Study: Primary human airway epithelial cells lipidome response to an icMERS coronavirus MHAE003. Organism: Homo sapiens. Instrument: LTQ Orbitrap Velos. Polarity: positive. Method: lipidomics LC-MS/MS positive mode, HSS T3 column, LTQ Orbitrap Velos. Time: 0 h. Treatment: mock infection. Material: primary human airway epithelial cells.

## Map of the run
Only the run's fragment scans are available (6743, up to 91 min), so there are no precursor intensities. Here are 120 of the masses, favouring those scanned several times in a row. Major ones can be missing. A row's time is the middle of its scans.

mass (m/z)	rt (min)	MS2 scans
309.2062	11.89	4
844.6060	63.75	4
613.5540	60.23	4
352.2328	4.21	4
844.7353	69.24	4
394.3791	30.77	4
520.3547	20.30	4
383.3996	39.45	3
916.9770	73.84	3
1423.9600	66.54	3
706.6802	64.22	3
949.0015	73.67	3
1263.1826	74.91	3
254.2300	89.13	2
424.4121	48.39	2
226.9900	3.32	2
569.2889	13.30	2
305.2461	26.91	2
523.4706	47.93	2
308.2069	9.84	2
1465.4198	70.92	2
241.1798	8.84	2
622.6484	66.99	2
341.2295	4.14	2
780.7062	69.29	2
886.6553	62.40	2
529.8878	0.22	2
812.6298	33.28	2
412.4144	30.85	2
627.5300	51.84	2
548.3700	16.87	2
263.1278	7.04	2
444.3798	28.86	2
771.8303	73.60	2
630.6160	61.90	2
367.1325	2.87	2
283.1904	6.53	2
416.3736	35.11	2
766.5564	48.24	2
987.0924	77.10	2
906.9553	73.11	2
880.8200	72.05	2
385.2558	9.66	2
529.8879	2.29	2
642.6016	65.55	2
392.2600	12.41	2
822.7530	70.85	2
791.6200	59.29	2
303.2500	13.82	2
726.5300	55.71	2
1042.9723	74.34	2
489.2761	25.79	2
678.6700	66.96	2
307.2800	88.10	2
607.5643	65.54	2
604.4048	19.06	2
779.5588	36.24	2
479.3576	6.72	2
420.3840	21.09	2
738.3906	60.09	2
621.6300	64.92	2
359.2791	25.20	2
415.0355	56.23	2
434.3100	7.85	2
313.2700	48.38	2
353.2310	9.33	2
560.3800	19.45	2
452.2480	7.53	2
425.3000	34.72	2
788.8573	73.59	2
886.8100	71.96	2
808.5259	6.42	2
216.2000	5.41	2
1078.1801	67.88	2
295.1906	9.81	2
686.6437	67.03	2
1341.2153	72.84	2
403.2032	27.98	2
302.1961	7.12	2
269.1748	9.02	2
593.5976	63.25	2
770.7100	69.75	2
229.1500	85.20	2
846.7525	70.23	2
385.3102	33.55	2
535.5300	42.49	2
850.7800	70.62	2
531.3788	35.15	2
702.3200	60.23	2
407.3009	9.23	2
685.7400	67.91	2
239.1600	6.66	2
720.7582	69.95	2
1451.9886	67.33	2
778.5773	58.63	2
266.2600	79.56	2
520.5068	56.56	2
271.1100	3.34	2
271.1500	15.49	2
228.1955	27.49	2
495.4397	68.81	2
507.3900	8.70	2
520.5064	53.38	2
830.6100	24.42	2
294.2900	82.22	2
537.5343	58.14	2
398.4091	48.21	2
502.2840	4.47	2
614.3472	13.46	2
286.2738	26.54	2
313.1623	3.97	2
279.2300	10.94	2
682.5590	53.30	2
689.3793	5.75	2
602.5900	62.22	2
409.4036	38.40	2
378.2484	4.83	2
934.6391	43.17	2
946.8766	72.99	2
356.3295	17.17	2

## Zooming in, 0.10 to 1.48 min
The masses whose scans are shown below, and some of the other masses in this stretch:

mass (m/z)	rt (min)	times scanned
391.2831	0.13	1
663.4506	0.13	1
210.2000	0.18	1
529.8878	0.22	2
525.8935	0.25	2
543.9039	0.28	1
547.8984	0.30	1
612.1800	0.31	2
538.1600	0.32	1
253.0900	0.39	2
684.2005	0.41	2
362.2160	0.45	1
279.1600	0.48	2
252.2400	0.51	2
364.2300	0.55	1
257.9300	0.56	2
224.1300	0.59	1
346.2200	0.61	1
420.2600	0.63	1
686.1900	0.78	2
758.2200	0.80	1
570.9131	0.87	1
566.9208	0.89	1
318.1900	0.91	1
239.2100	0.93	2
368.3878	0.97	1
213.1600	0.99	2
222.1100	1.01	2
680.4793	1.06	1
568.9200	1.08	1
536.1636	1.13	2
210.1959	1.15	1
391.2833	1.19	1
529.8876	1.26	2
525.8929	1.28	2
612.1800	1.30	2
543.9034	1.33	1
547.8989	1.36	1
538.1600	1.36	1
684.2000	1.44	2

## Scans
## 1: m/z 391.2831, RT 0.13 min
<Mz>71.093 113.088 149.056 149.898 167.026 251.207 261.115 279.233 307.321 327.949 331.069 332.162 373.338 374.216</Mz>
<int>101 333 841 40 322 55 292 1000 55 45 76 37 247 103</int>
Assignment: Best ion formula, uncertain: C24H39O4+. Some main peaks are unassigned, so the spectrum may be mixed.

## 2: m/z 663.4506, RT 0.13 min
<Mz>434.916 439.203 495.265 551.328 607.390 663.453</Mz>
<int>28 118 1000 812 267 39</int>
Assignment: Likely Tris(2,4-di-tert-butylphenyl)phosphate, CC(C)(C)c1ccc(OP(=O)(Oc2ccc(C(C)(C)C)cc2C(C)(C)C)Oc2ccc(C(C)(C)C)cc2C(C)(C)C)c(C(C)(C)C)c1 (C42H63O4P, [M+H]+). (p = 0.80). Likely class: Organic phosphoric acids and derivatives.
Possible structures for C42H63O4P [M+H]+ (probability):
- Tris(2,4-di-tert-butylphenyl)phosphate, CC(C)(C)c1ccc(OP(=O)(Oc2ccc(C(C)(C)C)cc2C(C)(C)C)Oc2ccc(C(C)(C)C)cc2C(C)(C)C)c(C(C)(C)C)c1: 0.80
- tris(3,5-ditert-butylphenyl) phosphate, CC(C)(C)c1cc(OP(=O)(Oc2cc(C(C)(C)C)cc(C(C)(C)C)c2)Oc2cc(C(C)(C)C)cc(C(C)(C)C)c2)cc(C(C)(C)C)c1: 0.04
- other: 0.16
Peak assignments:
- 663.453 = precursor
- 607.390 = C38H56O4P+ (C4H8 lost)
- 551.328 = C34H48O4P+ (C8H16 lost)
- 495.265 = C30H40O4P+ (C12H24 lost)
- 439.203 = C26H32O4P+

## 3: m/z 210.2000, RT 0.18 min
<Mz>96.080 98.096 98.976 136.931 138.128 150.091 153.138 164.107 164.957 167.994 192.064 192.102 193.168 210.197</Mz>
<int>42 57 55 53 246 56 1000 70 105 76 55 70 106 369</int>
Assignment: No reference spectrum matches. Formula: undetermined.

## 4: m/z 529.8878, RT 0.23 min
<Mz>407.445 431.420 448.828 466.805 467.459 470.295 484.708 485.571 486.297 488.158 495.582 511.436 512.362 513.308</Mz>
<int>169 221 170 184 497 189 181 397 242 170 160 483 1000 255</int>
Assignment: Reads as inorganic or metal-containing ion. This scan alone may not settle the call. (p = 0.78)

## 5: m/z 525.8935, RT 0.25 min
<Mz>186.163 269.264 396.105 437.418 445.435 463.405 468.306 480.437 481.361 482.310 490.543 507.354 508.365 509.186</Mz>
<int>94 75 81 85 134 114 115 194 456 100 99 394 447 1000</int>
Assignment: Reads as inorganic or metal-containing ion. This scan alone may not settle the call. (p = 0.78)

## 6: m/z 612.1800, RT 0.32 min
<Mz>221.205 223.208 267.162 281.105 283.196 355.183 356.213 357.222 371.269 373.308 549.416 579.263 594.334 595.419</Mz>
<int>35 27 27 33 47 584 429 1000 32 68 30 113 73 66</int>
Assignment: Reads as siloxane background ion. This scan alone may not settle the call. (p = 0.70)

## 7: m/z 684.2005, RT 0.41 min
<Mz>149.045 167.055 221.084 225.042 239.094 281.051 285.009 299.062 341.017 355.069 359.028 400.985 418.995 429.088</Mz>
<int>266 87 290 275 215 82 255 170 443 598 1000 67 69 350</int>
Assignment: Reads as siloxane background ion. (p = 0.95)

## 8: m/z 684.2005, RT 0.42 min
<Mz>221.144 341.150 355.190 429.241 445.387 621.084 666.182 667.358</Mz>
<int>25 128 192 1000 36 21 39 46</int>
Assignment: Reads as siloxane background ion. This scan alone may not settle the call. (p = 0.93)

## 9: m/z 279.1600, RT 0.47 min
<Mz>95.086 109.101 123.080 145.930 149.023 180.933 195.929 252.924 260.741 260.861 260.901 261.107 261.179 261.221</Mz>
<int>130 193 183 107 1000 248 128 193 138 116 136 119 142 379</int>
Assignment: Ion formula C16H23O4+; adduct and structure open. This scan alone may not settle the call.

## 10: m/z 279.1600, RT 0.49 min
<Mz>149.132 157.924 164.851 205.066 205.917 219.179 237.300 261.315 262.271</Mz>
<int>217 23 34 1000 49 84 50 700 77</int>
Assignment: Best ion formula, uncertain: C16H23O4+. This scan alone may not settle the call. Some main peaks are unassigned, so the spectrum may be mixed.

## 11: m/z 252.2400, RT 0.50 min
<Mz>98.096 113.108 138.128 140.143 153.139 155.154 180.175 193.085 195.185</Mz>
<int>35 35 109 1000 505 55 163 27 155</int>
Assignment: C15H30N3+; most likely C15H29N3 as [M+H]+. No structure assigned. (p = 0.76).
Peak assignments:
- 195.185 = C12H23N2+ (C3H7N lost)
- 180.175 = C12H22N+ (C3H8N2 lost)
- 155.154 = C9H19N2+ (C6H11N lost)
- 153.139 = C9H17N2+ (C6H13N lost)
- 140.143 = C9H18N+ (C6H12N2 lost)
- 138.128 = C9H16N+ (C6H14N2 lost)

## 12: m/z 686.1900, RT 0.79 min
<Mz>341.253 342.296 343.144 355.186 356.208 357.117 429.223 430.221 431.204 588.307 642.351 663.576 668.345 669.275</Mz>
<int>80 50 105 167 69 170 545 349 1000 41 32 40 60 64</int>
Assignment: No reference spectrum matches. Formula candidates: C27H37NNaO18+ 0.14.

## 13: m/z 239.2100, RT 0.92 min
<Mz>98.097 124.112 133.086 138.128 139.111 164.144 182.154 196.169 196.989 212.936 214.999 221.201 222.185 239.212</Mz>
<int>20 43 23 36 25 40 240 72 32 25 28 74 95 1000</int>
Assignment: Ion formula C14H27N2O+; adduct and structure open. (p = 0.95).
Peak assignments:
- 239.212 = precursor
- 222.185 = C14H24NO+ (NH3 lost)
- 221.201 = C14H25N2+ (H2O lost)
- 196.169 = C12H22NO+ (C2H5N lost)
- 182.154 = C11H20NO+ (C3H7N lost)
- 164.144 = C11H18N+ (C3H9NO lost)
- 139.111 = C9H15O+ (C5H12N2 lost)
- 138.128 = C9H16N+ (C5H11NO lost)
- 124.112 = C8H14N+ (C6H13NO lost)
- 98.097 = C6H12N+ (C8H15NO lost)

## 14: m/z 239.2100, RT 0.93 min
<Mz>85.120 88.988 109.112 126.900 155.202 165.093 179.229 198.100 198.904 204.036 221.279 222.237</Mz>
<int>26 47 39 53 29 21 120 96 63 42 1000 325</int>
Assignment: Ion formula C14H27N2O+; adduct and structure open. This scan alone may not settle the call. Some main peaks are unassigned, so the spectrum may be mixed.

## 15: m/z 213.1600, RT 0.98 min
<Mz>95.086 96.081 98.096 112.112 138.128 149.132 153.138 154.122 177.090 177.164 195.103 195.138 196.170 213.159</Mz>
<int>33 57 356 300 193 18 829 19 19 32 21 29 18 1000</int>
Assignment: C11H21N2O2+; most likely C11H20N2O2 as [M+H]+. No structure assigned. (p = 0.89).
Peak assignments:
- 213.159 = precursor
- 153.138 = C9H17N2+ (C2H4O2 lost)
- 138.128 = C9H16N+ (C2H5NO2 lost)
- 112.112 = C7H14N+ (C4H7NO2 lost)
- 98.096 = C6H12N+ (C5H9NO2 lost)
- 96.081 = C6H10N+ (C5H11NO2 lost)
- 95.086 = C7H11+ (C4H10N2O2 lost)

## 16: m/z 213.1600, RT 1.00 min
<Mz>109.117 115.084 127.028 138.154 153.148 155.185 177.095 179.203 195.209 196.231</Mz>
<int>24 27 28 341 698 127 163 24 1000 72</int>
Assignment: Ion formula C11H21N2O2+; adduct and structure open. This scan alone may not settle the call. Some main peaks are unassigned, so the spectrum may be mixed.

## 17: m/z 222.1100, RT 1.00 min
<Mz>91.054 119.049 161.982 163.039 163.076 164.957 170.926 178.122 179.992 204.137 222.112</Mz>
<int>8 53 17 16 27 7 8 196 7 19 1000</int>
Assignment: C12H16NO3+; most likely C12H15NO3 as [M+H]+. No structure assigned. (p = 0.87).
Peak assignments:
- 222.112 = precursor
- 178.122 = C11H16NO+ (CO2 lost)
- 163.076 = C10H11O2+ (C2H5NO lost)
- 163.039 = C9H7O3+ (C3H9N lost)
- 119.049 = C8H7O+ (C4H9NO2 lost)

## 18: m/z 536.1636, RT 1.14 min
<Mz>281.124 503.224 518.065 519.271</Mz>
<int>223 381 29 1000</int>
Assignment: Reads as siloxane background ion. This scan alone may not settle the call. (p = 0.93)

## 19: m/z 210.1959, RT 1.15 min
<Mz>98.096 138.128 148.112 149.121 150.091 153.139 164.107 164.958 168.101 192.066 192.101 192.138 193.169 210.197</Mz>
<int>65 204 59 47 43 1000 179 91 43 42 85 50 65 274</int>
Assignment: C12H24N3+; most likely C12H23N3 as [M+H]+. No structure assigned. This scan alone may not settle the call. (p = 0.79).
Peak assignments:
- 210.197 = precursor
- 193.169 = C12H21N2+ (NH3 lost)
- 153.139 = C9H17N2+ (C3H7N lost)
- 138.128 = C9H16N+ (C3H8N2 lost)
- 98.096 = C6H12N+ (C6H12N2 lost)

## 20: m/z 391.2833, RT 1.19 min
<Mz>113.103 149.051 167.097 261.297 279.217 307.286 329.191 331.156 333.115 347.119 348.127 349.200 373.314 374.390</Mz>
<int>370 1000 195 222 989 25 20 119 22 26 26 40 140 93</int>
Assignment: Best ion formula, uncertain: C24H39O4+. This scan alone may not settle the call. Some main peaks are unassigned, so the spectrum may be mixed.

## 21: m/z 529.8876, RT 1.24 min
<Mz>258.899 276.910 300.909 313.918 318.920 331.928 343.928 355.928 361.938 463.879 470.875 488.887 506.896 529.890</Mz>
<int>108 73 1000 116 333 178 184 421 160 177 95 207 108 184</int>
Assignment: Reads as inorganic or metal-containing ion. (p = 0.80)

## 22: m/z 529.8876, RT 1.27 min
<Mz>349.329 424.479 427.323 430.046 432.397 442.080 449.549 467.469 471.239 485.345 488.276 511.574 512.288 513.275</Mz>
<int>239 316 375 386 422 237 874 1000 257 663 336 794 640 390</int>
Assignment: Reads as inorganic or metal-containing ion. This scan alone may not settle the call. (p = 0.77)

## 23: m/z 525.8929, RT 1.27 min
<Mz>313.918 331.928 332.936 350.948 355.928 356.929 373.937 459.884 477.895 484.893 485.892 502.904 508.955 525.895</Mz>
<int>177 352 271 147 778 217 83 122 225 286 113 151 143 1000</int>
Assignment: Reads as inorganic or metal-containing ion. (p = 0.80)

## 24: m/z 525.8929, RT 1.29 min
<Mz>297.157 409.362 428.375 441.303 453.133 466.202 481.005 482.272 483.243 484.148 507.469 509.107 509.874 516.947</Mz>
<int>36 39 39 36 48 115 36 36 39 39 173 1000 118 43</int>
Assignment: Reads as inorganic or metal-containing ion. This scan alone may not settle the call. (p = 0.78)

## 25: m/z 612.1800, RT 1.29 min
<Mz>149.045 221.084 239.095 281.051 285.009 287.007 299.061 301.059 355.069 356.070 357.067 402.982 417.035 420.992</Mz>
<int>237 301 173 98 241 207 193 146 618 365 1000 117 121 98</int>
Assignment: Reads as siloxane background ion. This scan alone may not settle the call. (p = 0.69)

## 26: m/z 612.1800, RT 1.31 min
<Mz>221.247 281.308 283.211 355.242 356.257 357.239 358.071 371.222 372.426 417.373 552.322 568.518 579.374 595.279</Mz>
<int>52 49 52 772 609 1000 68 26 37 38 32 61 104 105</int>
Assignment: Reads as siloxane background ion. This scan alone may not settle the call. (p = 0.66)

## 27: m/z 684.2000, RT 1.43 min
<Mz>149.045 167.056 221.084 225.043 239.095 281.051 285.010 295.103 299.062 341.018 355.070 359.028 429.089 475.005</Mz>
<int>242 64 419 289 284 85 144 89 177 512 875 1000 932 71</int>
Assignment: Reads as siloxane background ion. (p = 0.95)

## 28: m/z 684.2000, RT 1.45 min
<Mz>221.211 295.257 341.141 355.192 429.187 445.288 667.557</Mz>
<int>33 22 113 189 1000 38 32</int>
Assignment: Reads as siloxane background ion. This scan alone may not settle the call. (p = 0.93)

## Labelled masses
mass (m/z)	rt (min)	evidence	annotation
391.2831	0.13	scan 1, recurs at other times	tentatively C24H39O4+ (the spectrum may be mixed) (perhaps background, or a peak's tail)
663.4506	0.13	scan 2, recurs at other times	likely Tris(2,4-di-tert-butylphenyl)phosphate, C42H63O4P [M+H]+, usually a lab contaminant (perhaps background, or a peak's tail)
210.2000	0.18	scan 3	unlabelled
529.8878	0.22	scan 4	probably an inorganic or metal-containing ion
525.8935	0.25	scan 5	probably an inorganic or metal-containing ion
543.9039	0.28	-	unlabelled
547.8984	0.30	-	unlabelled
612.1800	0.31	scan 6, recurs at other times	probably a siloxane background ion (perhaps background, or a peak's tail)
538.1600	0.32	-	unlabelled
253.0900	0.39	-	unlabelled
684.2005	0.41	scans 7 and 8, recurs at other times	probably a siloxane background ion (perhaps background, or a peak's tail)
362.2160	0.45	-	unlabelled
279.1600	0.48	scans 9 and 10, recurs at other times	probably C16H23O4+ (perhaps background, or a peak's tail)
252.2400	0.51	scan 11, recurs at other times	probably C15H29N3 [M+H]+ (perhaps background, or a peak's tail)
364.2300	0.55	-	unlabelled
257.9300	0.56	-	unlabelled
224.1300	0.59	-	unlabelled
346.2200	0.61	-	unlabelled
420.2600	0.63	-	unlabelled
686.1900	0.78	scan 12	unlabelled
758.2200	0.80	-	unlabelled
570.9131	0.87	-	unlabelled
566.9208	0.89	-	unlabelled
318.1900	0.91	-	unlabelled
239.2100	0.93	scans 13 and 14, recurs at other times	C14H27N2O+ (perhaps background, or a peak's tail)
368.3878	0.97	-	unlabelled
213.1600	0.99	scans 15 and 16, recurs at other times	probably C11H20N2O2 [M+H]+ (perhaps background, or a peak's tail)
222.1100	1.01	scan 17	probably C12H15NO3 [M+H]+
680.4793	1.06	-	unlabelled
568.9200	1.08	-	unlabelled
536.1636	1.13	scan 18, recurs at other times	probably a siloxane background ion (perhaps background, or a peak's tail)
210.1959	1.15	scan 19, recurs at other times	probably C12H23N3 [M+H]+ (perhaps background, or a peak's tail)
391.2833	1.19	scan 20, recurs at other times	tentatively C24H39O4+ (the spectrum may be mixed) (perhaps background, or a peak's tail)
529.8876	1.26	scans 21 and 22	probably an inorganic or metal-containing ion
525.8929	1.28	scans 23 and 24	probably an inorganic or metal-containing ion
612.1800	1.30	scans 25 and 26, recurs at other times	probably a siloxane background ion (perhaps background, or a peak's tail)
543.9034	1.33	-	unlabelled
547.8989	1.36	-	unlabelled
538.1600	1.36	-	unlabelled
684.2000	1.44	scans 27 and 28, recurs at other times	probably a siloxane background ion (perhaps background, or a peak's tail)